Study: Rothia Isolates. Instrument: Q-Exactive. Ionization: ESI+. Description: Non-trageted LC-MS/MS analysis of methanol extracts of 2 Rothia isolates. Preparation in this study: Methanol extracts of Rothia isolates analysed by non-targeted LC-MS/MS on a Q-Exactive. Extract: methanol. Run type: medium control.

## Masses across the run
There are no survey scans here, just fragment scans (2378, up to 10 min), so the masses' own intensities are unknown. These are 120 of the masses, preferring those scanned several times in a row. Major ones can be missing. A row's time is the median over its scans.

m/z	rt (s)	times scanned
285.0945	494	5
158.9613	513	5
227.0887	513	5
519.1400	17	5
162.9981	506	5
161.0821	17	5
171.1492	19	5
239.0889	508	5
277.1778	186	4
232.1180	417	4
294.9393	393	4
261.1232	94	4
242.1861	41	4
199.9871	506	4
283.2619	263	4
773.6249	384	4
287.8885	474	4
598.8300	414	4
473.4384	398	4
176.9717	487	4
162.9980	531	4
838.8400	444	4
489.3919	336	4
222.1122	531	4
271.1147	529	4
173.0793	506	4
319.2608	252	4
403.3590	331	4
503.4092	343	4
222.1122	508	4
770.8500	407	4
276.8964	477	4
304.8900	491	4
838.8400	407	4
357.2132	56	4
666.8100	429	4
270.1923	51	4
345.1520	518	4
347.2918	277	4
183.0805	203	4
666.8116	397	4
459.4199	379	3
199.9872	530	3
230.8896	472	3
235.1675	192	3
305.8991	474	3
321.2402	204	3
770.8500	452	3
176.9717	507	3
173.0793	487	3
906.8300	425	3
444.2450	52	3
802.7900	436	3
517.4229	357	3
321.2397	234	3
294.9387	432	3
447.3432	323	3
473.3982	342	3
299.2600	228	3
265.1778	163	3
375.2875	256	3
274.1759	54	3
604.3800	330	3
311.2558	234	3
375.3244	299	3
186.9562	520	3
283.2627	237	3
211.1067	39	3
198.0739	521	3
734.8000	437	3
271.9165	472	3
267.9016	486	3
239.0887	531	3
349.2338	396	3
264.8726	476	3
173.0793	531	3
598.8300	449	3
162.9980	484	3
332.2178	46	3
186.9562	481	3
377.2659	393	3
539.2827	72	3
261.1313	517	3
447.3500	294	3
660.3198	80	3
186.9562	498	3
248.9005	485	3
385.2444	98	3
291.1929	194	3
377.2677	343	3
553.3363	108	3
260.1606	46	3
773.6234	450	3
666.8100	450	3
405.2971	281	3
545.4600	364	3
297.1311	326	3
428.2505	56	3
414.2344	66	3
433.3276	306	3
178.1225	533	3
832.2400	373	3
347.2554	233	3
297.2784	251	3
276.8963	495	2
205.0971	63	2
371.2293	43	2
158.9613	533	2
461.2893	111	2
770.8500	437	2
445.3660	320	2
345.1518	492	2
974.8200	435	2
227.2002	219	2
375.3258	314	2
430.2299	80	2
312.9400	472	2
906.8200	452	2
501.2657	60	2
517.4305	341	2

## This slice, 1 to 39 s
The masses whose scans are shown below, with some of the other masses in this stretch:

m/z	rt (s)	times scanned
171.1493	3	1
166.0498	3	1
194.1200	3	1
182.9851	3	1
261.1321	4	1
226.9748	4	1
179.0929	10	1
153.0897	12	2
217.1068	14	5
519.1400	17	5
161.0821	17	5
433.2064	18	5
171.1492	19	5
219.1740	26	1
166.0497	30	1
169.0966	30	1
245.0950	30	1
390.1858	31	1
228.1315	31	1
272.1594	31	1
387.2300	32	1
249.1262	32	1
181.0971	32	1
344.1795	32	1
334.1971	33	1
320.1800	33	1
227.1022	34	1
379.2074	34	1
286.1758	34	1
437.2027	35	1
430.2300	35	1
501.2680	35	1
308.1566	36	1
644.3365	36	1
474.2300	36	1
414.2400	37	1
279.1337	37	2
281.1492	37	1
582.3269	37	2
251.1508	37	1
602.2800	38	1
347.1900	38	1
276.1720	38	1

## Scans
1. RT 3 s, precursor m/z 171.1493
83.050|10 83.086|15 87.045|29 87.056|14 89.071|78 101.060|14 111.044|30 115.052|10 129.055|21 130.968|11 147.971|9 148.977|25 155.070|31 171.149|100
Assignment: Tentative composition C9H19N2O+.

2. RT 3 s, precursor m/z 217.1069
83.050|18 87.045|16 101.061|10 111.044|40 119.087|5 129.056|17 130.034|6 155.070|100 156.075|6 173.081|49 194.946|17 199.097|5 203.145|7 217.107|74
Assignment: Tentative composition C10H17O5+. The call may need more than this one scan.
Chance of each structure for C10H16O5 [M+H]+: 0.45 Lactone G (AA-DEG), O=C1CCCCC(=O)OCCOCCO1 | 0.55 none of these
Peaks: 217.107: C10H17O5+ (precursor) | 199.097: C10H15O4+ | 173.081: C8H13O4+ | 155.070: C8H11O3+ | 111.044: C6H7O2+ | 101.061: C5H9O2+

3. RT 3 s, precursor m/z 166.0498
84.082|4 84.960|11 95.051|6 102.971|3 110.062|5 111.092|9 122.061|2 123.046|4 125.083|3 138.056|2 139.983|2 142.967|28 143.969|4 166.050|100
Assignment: Tentative composition C8H8NO3+. The call may need more than this one scan.

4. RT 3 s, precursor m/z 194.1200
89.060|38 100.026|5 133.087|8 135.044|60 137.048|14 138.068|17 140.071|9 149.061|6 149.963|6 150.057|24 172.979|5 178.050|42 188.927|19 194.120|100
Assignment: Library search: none. No confident formula. Small ions: 89.060 C4H9O2+. Often a marker: 89.060 (polyethylene glycol unit); isomers are possible.

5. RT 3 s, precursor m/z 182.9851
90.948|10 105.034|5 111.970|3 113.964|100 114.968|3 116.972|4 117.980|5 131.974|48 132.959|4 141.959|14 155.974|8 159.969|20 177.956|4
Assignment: Reads as inorganic or metal-containing ion.

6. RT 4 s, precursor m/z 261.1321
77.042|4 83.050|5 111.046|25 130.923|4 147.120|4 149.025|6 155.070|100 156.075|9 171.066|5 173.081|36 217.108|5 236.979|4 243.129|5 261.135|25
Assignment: Reads as magnesium adduct ion (MgC12H19N3O2+).

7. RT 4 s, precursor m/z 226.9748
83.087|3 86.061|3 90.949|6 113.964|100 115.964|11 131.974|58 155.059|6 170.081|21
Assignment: Reads as inorganic or metal-containing ion.

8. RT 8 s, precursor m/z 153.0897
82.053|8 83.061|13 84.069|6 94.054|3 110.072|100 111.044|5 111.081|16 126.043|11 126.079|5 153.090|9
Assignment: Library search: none. No confident formula. Small ions: 111.081 C7H11O+, 111.044 C6H7O2+, 110.072 C5H8N3+, 83.061 C4H7N2+. Often a marker: 110.072 (histidine immonium); isomers are possible.

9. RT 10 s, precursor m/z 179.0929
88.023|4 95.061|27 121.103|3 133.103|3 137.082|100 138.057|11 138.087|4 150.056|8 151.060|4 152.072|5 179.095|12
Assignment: Tentative composition C8H11N4O+.
Peaks: 179.095: C8H11N4O+ (precursor) | 137.082: C6H9N4+ | 95.061: C5H7N2+

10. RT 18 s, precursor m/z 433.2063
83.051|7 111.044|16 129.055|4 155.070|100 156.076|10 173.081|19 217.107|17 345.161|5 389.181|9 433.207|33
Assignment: Tentatively 1,4,7,14,17,20-hexaoxacyclohexacosane-8,13,21,26-tetrone, O=C1CCCCC(=O)OCCOCCOC(=O)CCCCC(=O)OCCOCCO1 or a related isomer (C20H32O10, [M+H]+). Class: Carboxylic acids and derivatives.
Chance of each structure for C20H32O10 [M+H]+: 0.39 1,4,7,14,17,20-hexaoxacyclohexacosane-8,13,21,26-tetrone, O=C1CCCCC(=O)OCCOCCOC(=O)CCCCC(=O)OCCOCCO1 | 0.61 none of these
Peaks: 433.207: C20H33O10+ (precursor) | 389.181: C18H29O9+ | 217.107: C10H17O5+ | 173.081: C8H13O4+ | 155.070: C8H11O3+ | 111.044: C6H7O2+

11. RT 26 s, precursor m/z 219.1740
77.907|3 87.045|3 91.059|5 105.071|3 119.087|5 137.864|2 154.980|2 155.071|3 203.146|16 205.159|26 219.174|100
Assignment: Tentative composition C15H23O+.

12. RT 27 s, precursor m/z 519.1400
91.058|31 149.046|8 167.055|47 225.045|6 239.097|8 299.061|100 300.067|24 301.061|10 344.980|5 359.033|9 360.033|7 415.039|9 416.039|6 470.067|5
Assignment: Reads as siloxane background ion.

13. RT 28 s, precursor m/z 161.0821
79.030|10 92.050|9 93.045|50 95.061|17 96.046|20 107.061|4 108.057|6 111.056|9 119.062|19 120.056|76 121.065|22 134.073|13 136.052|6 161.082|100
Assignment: The ion is C8H9N4+. A better scan would help confirm this.
Peaks: 161.082: C8H9N4+ (precursor) | 120.056: C6H6N3+ | 95.061: C5H7N2+ | 93.045: C5H5N2+ | 92.050: C6H6N+ | 79.030: C4H3N2+

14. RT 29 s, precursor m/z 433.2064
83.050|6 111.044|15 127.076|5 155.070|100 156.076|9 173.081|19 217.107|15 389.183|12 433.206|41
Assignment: Tentatively 1,4,7,14,17,20-hexaoxacyclohexacosane-8,13,21,26-tetrone, O=C1CCCCC(=O)OCCOCCOC(=O)CCCCC(=O)OCCOCCO1 or a related isomer (C20H32O10, [M+H]+). Class: Carboxylic acids and derivatives.
Chance of each structure for C20H32O10 [M+H]+: 0.39 1,4,7,14,17,20-hexaoxacyclohexacosane-8,13,21,26-tetrone, O=C1CCCCC(=O)OCCOCCOC(=O)CCCCC(=O)OCCOCCO1 | 0.61 none of these
Peaks: 433.206: C20H33O10+ (precursor) | 217.107: C10H17O5+ | 173.081: C8H13O4+ | 155.070: C8H11O3+ | 111.044: C6H7O2+

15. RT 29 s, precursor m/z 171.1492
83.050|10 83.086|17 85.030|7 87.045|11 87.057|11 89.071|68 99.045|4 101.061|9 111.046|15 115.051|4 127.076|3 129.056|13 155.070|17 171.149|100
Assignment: Ion C9H19N2O+, likely [M+H]+ of C9H18N2O; structure open.

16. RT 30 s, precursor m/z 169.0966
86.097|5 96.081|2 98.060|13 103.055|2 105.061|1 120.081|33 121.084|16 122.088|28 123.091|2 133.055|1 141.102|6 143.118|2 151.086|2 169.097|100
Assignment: Ion C8H13N2O2+, likely [M+H]+ of C8H12N2O2; structure open.

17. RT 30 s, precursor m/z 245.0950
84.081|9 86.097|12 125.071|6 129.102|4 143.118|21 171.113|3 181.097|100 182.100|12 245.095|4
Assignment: Tentatively Cyclo(L-Pro-OMet), C[S+]([O-])CCC1NC(=O)C2CCCN2C1=O or a related isomer (C10H16N2O3S, [M+H]+).
Peaks: 245.095: C10H17N2O3S+ (precursor) | 181.097: C9H13N2O2+ | 143.118: C7H15N2O+ | 129.102: C6H13N2O+ | 125.071: C6H9N2O+ | 86.097: C5H12N+ | 84.081: C5H10N+

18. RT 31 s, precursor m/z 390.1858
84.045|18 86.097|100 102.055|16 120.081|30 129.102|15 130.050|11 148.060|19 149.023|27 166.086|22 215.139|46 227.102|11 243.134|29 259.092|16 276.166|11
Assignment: Tentatively Leu-Glu-Glu, CC(C)CC(N)C(=O)NC(CCC(=O)O)C(=O)NC(CCC(=O)O)C(=O)O or a related isomer (C16H27N3O8, [M+H]+). Class: Polypeptides.
Chance of each structure for C16H27N3O8 [M+H]+: 0.40 Leu-Glu-Glu, CC(C)CC(N)C(=O)NC(CCC(=O)O)C(=O)NC(CCC(=O)O)C(=O)O | 0.06 Ile-Glu-Glu, CCC(C)C(N)C(=O)NC(CCC(=O)O)C(=O)NC(CCC(=O)O)C(=O)O | 0.54 none of these
Peaks: 259.092: C10H15N2O6+ | 243.134: C11H19N2O4+ | 227.102: C10H15N2O4+ | 215.139: C10H19N2O3+ | 166.086: C9H12NO2+ | 149.023: C8H5O3+ | 148.060: C5H10NO4+ | 130.050: C5H8NO3+ | 129.102: C6H13N2O+ | 120.081: C8H10N+ | 102.055: C4H8NO2+ | 86.097: C5H12N+ | 84.045: C4H6NO+

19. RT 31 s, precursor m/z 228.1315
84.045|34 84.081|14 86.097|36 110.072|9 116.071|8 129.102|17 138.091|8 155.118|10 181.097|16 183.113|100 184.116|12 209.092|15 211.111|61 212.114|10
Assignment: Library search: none. No confident formula. Small ions: 129.102 C6H13N2O+, 116.071 C5H10NO2+, 86.097 C5H12N+, 84.081 C5H10N+. Often a marker: 86.097 (leucine or isoleucine immonium); isomers are possible.

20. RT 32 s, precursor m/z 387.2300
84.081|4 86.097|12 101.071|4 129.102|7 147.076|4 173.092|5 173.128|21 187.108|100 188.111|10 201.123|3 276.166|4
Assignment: Tentative composition C22H31N2O4+.
Peaks: 187.108: C8H15N2O3+ | 173.128: C8H17N2O2+ | 173.092: C7H13N2O3+ | 147.076: C5H11N2O3+ | 129.102: C6H13N2O+ | 101.071: C4H9N2O+ | 86.097: C5H12N+

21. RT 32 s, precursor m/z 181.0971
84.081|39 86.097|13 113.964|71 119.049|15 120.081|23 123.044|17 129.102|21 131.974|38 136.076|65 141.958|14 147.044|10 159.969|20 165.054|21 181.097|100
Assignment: The ion is C9H13N2O2+.

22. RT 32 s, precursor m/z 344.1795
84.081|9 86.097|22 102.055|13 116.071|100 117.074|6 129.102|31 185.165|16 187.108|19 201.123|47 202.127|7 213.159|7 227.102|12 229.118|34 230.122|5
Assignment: Tentatively Val-Glu-Pro, CC(C)C(N)C(=O)NC(CCC(=O)O)C(=O)N1CCCC1C(=O)O or a related isomer (C15H25N3O6, [M+H]+). Class: Carboxylic acids and derivatives.
Peaks: 229.118: C10H17N2O4+ | 227.102: C10H15N2O4+ | 213.159: C11H21N2O2+ | 201.123: C9H17N2O3+ | 187.108: C8H15N2O3+ | 185.165: C10H21N2O+ | 129.102: C6H13N2O+ | 116.071: C5H10NO2+ | 102.055: C4H8NO2+ | 86.097: C5H12N+ | 84.081: C5H10N+

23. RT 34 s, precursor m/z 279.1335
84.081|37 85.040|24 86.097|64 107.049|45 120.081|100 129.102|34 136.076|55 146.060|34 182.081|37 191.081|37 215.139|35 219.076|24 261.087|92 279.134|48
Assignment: Tentatively NC(Cc1ccccc1)C(=O)N1CC(O)CC1C(=O)O or a related isomer (C14H18N2O4, [M+H]+). Class: Carboxylic acids and derivatives. A better scan would help confirm this.
Peaks: 279.134: C14H19N2O4+ (precursor) | 219.076: C11H11N2O3+ | 191.081: C10H11N2O2+ | 182.081: C9H12NO3+ | 146.060: C9H8NO+ | 136.076: C8H10NO+ | 129.102: C6H13N2O+ | 120.081: C8H10N+ | 107.049: C7H7O+ | 86.097: C5H12N+ | 85.040: C3H5N2O+ | 84.081: C5H10N+

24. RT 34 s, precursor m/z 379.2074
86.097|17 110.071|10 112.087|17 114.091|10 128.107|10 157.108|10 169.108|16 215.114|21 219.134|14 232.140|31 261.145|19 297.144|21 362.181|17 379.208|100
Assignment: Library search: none. No confident formula. Neutral losses: NH3 to 362.181. Small ions: 169.108 C7H13N4O+, 157.108 C6H13N4O+, 128.107 C7H14NO+, 114.091 C6H12NO+, 112.087 C5H10N3+, 110.071 C5H8N3+, 86.097 C5H12N+. Often a marker: 110.071 (histidine immonium), 86.097 (leucine or isoleucine immonium); isomers are possible.

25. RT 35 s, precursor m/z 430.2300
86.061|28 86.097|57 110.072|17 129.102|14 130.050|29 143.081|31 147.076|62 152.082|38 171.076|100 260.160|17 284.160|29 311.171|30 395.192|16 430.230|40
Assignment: Ion C18H32N5O7+, likely [M+H]+ of C18H31N5O7; structure open.
Peaks: 430.230: C18H32N5O7+ (precursor) | 395.192: C18H27N4O6+ | 311.171: C14H23N4O4+ | 284.160: C13H22N3O4+ | 260.160: C11H22N3O4+ | 171.076: C7H11N2O3+ | 152.082: C7H10N3O+ | 147.076: C5H11N2O3+ | 143.081: C6H11N2O2+ | 130.050: C5H8NO3+ | 129.102: C6H13N2O+ | 110.072: C5H8N3+ | 86.097: C5H12N+ | 86.061: C4H8NO+

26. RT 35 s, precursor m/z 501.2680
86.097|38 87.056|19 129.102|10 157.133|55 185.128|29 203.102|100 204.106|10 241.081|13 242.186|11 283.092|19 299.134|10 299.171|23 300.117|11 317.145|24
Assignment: Ion C21H37N6O8+, likely [M+H]+ of C21H36N6O8; structure open. Class: Polypeptides.
Peaks: 317.145: C12H21N4O6+ | 300.117: C10H16N6O5+• | 299.134: C12H19N4O5+ | 283.092: C12H15N2O6+ | 242.186: C12H24N3O2+ | 241.081: C10H13N2O5+ | 203.102: C8H15N2O4+ | 185.128: C9H17N2O2+ | 157.133: C8H17N2O+ | 129.102: C6H13N2O+ | 87.056: C3H7N2O+ | 86.097: C5H12N+

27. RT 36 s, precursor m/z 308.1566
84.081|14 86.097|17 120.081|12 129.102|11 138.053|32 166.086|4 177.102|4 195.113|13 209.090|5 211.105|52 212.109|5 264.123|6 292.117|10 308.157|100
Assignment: Tentative composition C13H23N3NaO4+. Another ion of the same compound would help confirm this.
Peaks: 308.157: C13H23N3NaO4+ (precursor) | 211.105: C8H16N2NaO3+ | 209.090: C8H14N2NaO3+ | 195.113: C10H15N2O2+ | 177.102: C10H13N2O+ | 166.086: C9H12NO2+ | 138.053: C5H9NNaO2+ | 129.102: C6H13N2O+ | 120.081: C8H10N+ | 86.097: C5H12N+ | 84.081: C5H10N+

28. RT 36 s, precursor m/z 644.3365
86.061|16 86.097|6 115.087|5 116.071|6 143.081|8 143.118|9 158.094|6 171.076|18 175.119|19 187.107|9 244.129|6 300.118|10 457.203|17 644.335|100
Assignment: Ion C26H46N9O10+, likely [M+H]+ of C26H45N9O10; structure open.
Chance of each structure for C26H45N9O10 [M+H]+: 0.11 CC(C)CC(NC(=O)CN)C(=O)N1CC(O)CC1C(=O)NCC(=O)NC(CCC(=O)O)C(=O)NC(CCCN=C(N)N)C(=O)O | 0.03 CCC(C)C(NC(=O)CN)C(=O)N1CC(O)CC1C(=O)NCC(=O)NC(CCC(=O)O)C(=O)NC(CCCNC(=N)N)C(=O)O (in silico) | 0.86 none of these
Peaks: 644.335: C26H46N9O10+ (precursor) | 457.203: C18H29N6O8+ | 300.118: C12H18N3O6+ | 244.129: C10H18N3O4+ | 187.107: C8H15N2O3+ | 175.119: C6H15N4O2+ | 171.076: C7H11N2O3+ | 143.118: C7H15N2O+ | 143.081: C6H11N2O2+ | 116.071: C5H10NO2+ | 115.087: C5H11N2O+ | 86.097: C5H12N+ | 86.061: C4H8NO+

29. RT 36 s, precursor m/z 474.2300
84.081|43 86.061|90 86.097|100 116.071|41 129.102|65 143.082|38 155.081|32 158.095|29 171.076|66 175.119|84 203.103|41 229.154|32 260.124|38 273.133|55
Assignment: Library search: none. No confident formula. Small ions: 171.076 C7H11N2O3+, 155.081 C7H11N2O2+, 143.082 C6H11N2O2+, 129.102 C6H13N2O+, 116.071 C5H10NO2+, 86.097 C5H12N+, 86.061 C4H8NO+, 84.081 C5H10N+. Often a marker: 86.097 (leucine or isoleucine immonium), 84.081 (lysine or pipecolate immonium); isomers are possible.

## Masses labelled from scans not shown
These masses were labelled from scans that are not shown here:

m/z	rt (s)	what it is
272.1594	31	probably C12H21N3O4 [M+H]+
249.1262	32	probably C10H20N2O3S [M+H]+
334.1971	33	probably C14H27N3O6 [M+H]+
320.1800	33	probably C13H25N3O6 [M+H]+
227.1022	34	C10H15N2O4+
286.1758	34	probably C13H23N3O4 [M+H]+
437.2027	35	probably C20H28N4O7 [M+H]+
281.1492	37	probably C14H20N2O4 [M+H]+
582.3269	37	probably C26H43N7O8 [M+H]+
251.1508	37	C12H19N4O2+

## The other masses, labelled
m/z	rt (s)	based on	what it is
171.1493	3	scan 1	tentatively C9H19N2O+
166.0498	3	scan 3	tentatively C8H8NO3+
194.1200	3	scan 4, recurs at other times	not assigned (perhaps background, or a peak's tail)
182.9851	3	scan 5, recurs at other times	probably an inorganic or metal-containing ion (perhaps background, or a peak's tail)
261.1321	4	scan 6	probably a magnesium adduct ion
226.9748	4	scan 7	probably an inorganic or metal-containing ion
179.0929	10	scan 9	tentatively C8H11N4O+
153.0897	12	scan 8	not assigned
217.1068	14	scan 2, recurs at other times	tentatively C10H17O5+ (perhaps background, or a peak's tail)
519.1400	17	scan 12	probably a siloxane background ion
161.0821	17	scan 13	probably C8H9N4+
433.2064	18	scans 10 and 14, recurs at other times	tentatively 1,4,7,14,17,20-hexaoxacyclohexacosane-8,13,21,26-tetrone or an isomer, C20H32O10 [M+H]+, usually a lab contaminant (perhaps background, or a peak's tail)
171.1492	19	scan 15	probably C9H18N2O [M+H]+
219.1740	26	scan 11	tentatively C15H23O+
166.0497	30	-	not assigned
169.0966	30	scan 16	probably C8H12N2O2 [M+H]+
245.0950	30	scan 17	tentatively Cyclo(L-Pro-OMet) or an isomer, C10H16N2O3S [M+H]+
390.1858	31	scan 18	tentatively Leu-Glu-Glu or an isomer, C16H27N3O8 [M+H]+
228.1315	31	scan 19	not assigned
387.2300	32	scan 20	tentatively C22H31N2O4+
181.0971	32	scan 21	probably C9H13N2O2+
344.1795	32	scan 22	tentatively Val-Glu-Pro or an isomer, C15H25N3O6 [M+H]+
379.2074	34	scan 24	not assigned
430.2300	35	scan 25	probably C18H31N5O7 [M+H]+
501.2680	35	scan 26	probably C21H36N6O8 [M+H]+
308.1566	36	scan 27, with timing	probably [M+Na]+ of the molecule that gives 286.1758 (C13H23N3O4)
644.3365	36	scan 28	probably C26H45N9O10 [M+H]+
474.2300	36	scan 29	not assigned
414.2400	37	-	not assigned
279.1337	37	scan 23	tentatively NC(Cc1ccccc1)C(=O)N1CC(O)CC1C(=O)O or an isomer, C14H18N2O4 [M+H]+
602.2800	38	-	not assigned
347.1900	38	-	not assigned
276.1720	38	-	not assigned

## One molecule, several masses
- At 34 s, 2 masses probably come from one molecule, C13H23N3O4: 286.1758 [M+H]+ and 308.1566 [M+Na]+.